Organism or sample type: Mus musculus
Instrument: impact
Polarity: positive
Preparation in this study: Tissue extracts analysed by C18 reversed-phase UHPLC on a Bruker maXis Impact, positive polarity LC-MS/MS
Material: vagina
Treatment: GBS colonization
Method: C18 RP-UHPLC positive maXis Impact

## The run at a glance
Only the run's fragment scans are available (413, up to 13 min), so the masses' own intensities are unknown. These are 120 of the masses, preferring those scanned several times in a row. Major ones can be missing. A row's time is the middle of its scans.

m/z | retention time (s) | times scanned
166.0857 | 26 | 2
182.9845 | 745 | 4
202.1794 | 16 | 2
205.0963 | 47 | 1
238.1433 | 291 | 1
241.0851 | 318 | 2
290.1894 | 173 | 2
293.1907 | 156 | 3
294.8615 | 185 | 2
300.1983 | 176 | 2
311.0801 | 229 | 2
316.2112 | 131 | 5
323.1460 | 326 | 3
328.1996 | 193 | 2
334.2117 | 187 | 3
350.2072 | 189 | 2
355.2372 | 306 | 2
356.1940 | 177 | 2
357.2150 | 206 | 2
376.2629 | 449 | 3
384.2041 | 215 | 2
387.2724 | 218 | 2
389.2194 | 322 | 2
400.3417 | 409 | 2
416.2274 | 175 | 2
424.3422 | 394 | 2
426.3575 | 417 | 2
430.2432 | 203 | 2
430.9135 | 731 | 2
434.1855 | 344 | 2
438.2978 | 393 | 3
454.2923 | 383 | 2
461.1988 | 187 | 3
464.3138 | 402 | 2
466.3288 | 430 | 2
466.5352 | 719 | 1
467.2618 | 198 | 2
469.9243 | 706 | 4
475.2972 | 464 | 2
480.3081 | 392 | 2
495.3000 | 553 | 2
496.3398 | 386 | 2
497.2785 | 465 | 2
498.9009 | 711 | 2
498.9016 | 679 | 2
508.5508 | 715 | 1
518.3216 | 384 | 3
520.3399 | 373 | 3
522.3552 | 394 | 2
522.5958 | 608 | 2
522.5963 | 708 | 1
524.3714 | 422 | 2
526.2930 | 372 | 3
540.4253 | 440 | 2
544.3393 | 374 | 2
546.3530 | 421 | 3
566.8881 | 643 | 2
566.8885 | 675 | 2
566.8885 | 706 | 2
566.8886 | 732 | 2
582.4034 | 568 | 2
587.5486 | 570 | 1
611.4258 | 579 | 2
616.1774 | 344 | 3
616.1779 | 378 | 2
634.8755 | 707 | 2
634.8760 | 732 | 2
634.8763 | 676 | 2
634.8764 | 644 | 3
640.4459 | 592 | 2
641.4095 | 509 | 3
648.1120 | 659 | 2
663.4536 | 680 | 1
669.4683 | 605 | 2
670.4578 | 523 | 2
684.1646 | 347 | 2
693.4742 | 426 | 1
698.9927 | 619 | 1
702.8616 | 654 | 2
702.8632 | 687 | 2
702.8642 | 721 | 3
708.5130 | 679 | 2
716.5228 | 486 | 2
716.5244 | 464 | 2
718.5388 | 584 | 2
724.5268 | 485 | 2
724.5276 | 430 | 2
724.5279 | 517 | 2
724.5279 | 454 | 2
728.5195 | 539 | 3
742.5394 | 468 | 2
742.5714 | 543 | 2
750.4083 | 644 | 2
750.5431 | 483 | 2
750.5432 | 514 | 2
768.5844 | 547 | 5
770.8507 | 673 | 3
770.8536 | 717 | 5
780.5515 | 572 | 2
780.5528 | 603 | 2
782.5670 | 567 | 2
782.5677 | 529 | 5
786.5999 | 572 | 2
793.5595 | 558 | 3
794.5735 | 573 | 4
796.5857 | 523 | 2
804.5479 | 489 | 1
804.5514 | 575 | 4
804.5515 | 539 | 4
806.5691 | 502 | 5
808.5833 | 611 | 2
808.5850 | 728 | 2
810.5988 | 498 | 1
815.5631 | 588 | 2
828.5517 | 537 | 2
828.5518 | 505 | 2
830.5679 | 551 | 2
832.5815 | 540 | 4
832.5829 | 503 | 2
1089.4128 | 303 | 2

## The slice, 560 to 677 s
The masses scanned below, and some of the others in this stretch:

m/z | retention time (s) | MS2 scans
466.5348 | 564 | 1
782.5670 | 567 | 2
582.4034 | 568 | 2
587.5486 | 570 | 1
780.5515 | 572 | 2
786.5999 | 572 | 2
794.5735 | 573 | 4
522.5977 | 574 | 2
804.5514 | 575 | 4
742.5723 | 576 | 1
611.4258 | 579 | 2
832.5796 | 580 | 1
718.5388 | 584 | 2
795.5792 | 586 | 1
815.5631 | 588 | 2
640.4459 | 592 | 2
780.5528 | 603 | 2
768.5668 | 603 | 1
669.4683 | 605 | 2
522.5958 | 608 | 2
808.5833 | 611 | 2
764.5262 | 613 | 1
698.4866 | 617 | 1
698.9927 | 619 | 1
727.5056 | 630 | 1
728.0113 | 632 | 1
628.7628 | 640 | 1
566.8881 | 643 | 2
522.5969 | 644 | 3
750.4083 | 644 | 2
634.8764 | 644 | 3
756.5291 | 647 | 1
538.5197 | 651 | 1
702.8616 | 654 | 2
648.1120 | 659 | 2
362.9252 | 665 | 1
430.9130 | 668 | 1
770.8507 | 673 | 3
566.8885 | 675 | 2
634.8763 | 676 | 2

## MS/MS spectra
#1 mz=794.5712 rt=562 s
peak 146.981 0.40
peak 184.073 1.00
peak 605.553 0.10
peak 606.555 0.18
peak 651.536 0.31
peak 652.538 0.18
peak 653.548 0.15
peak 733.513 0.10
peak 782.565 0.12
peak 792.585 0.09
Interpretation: Best ion formula, uncertain: C45H81NO8P+. Confidence 0.85. Likely class: Glycerophospholipids.
Peak assignments: 733.513: C43H74O7P+ loss of C2H7NO; 651.536: C43H71O4+

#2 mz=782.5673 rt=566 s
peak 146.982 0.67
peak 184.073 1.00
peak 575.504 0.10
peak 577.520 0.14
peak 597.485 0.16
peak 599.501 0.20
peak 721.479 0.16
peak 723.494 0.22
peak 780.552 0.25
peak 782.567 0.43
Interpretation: Best ion formula, uncertain: C44H81NO8P+. Confidence 0.70. Likely class: Glycerophospholipids.
Peak assignments: 782.567: C44H81NO8P+ precursor; 723.494: C41H72O8P+ loss of C3H9N; 599.501: C39H67O4+; 577.520: C37H69O4+; 575.504: C37H67O4+

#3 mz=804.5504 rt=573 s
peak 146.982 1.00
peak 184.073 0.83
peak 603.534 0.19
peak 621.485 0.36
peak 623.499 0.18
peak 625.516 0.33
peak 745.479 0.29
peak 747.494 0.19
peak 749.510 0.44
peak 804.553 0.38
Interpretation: Best ion formula, uncertain: C46H79NO8P+. Confidence 0.82. Likely class: Glycerophospholipids. This scan alone may not settle the call.
Peak assignments: 804.553: C46H79NO8P+ precursor; 749.510: C43H74O8P+ loss of C3H5N; 747.494: C43H72O8P+ loss of C3H7N; 745.479: C43H70O8P+ loss of C3H9N; 623.499: C34H72O7P+; 603.534: C39H71O4+

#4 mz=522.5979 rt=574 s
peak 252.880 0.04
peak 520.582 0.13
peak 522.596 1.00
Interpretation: Composition C36H76N+; not identified further. This scan alone may not settle the call.

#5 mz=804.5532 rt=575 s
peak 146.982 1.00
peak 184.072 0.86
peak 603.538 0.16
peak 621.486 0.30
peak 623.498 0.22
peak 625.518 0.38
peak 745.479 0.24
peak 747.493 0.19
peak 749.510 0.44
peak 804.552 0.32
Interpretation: Best ion formula, uncertain: C46H79NO8P+. Confidence 0.88. Likely class: Glycerophospholipids. This scan alone may not settle the call.
Peak assignments: 804.552: C46H79NO8P+ precursor; 749.510: C43H74O8P+ loss of C3H5N; 747.493: C43H72O8P+ loss of C3H7N; 745.479: C43H70O8P+ loss of C3H9N; 603.538: C42H69NO+•

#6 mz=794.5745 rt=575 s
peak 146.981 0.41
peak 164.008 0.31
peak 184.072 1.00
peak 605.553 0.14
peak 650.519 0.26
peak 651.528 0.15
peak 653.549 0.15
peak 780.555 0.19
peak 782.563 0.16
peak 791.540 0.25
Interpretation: Best ion formula, uncertain: C45H81NO8P+. Confidence 0.63.
Peak assignments: 780.555: C44H79NO8P+ loss of CH2

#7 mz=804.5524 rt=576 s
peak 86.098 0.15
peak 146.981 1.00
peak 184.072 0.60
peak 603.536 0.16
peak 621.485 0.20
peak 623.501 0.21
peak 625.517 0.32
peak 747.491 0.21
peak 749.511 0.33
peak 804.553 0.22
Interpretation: Best ion formula, uncertain: C46H79NO8P+. This scan alone may not settle the call.

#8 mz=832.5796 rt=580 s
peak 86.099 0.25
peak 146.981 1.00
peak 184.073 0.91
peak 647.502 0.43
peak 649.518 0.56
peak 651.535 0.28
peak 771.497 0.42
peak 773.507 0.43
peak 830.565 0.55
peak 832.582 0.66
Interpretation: Best ion formula, uncertain: C48H83NO8P+. This scan alone may not settle the call. Confidence 0.89.
Peak assignments: 832.582: C48H83NO8P+ precursor; 773.507: C45H74O8P+ loss of C3H9N

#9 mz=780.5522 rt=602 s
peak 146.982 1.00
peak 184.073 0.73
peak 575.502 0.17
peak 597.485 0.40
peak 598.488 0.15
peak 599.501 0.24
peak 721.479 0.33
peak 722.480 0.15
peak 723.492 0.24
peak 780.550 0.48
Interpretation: A weak lead: PC 34:2, C42H80NO8P, [M+Na]+. Confidence 0.51.
Peak assignments: 780.550: C42H80NNaO8P+ precursor; 723.492: C39H73NaO8P+ loss of C3H7N; 721.479: C39H71NaO8P+ loss of C3H9N; 146.982: C2H5NaO4P+

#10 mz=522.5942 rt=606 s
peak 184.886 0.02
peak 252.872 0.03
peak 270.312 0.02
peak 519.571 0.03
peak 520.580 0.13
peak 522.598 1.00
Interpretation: Likely inorganic or metal-containing ion. Confidence 0.80.

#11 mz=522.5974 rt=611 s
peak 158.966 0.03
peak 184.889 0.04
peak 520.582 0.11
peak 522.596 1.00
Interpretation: Composition C36H76N+; not identified further. This scan alone may not settle the call.

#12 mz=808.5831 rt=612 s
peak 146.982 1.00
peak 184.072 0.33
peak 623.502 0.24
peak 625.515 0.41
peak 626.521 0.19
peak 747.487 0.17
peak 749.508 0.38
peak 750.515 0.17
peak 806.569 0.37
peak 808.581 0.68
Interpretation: Best ion formula, uncertain: C44H84NNaO8P+. Confidence 0.52. Likely class: Glycerophospholipids.
Peak assignments: 808.581: C44H84NNaO8P+ precursor; 750.515: C41H76NaO8P+•; 749.508: C41H75NaO8P+ loss of C3H9N; 146.982: C2H5NaO4P+

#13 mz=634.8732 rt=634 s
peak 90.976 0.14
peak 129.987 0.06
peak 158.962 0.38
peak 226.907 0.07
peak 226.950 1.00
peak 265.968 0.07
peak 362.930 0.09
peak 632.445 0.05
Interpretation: Likely salt cluster ion. Confidence 0.80.

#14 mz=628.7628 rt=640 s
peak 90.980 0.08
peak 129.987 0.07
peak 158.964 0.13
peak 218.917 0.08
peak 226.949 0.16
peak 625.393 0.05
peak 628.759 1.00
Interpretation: Likely inorganic or metal-containing ion. Confidence 0.80.

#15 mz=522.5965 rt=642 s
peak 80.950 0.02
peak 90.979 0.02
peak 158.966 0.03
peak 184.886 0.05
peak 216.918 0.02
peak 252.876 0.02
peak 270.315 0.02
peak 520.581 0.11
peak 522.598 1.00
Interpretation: Likely inorganic or metal-containing ion. Confidence 0.80.

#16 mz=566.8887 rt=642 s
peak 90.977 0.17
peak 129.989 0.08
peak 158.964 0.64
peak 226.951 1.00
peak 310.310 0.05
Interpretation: Likely salt cluster ion. Confidence 0.80.

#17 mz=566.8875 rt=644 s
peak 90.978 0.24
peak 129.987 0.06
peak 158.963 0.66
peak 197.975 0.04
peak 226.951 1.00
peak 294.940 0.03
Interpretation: Likely salt cluster ion. Confidence 0.80.

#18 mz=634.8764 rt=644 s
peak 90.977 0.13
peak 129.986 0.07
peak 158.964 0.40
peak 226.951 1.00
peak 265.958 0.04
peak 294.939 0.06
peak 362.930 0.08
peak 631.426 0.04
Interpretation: Likely salt cluster ion. Confidence 0.80.

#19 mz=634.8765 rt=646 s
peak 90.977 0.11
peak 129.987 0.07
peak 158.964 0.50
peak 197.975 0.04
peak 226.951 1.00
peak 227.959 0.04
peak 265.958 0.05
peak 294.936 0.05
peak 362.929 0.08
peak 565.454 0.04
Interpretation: Likely salt cluster ion. Confidence 0.80.

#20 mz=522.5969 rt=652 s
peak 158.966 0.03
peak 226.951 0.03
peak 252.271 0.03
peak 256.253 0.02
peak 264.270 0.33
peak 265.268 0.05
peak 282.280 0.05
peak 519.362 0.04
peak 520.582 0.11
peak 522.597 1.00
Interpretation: Best ion formula, uncertain: C36H76N+.

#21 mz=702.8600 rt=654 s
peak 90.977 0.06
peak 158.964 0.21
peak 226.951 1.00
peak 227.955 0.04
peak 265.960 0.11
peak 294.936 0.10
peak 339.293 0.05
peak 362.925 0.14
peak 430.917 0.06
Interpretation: Likely salt cluster ion. This scan alone may not settle the call. Confidence 0.77.

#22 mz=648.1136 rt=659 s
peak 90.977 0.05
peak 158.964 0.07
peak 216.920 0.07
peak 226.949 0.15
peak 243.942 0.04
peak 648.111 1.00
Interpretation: Likely inorganic or metal-containing ion. Confidence 0.65.

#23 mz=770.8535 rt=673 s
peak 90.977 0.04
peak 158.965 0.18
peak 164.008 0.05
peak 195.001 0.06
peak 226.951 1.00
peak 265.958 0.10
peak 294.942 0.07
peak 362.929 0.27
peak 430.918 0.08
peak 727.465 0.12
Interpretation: Likely salt cluster ion. This scan alone may not settle the call. Confidence 0.88.

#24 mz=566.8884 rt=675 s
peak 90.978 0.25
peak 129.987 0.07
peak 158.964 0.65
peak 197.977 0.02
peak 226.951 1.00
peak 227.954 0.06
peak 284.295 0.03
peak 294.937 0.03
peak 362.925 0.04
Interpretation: Likely salt cluster ion. Confidence 0.80.

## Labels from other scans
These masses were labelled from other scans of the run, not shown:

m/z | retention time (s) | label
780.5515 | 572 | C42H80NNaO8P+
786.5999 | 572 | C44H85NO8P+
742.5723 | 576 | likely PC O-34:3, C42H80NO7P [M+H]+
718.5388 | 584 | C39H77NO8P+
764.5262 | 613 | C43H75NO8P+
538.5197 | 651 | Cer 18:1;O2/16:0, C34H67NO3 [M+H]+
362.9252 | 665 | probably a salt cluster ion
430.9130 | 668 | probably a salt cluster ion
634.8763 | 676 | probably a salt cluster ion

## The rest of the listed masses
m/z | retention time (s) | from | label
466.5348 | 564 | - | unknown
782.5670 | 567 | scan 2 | tentatively C44H81NO8P+
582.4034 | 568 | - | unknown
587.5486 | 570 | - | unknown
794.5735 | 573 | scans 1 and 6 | tentatively C45H81NO8P+
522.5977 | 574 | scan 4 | probably C36H76N+
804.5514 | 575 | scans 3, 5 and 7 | tentatively C46H79NO8P+
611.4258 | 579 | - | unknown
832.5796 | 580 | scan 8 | tentatively C48H83NO8P+
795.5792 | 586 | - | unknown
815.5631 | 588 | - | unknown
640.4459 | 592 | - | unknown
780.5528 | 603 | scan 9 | tentatively PC 34:2, C42H80NO8P [M+Na]+
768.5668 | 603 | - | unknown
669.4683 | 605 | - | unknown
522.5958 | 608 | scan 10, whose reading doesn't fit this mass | unknown
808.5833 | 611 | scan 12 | tentatively C44H84NNaO8P+
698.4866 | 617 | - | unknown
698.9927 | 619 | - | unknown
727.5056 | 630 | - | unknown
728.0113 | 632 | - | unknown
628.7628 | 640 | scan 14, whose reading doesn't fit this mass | unknown
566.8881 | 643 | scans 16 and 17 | probably a salt cluster ion
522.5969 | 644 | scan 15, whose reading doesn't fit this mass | unknown
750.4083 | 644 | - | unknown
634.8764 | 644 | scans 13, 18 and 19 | probably a salt cluster ion
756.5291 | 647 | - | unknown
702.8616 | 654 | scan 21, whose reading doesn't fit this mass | unknown
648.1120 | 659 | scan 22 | probably an inorganic or metal-containing ion
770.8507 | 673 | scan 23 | probably a salt cluster ion
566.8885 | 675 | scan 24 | probably a salt cluster ion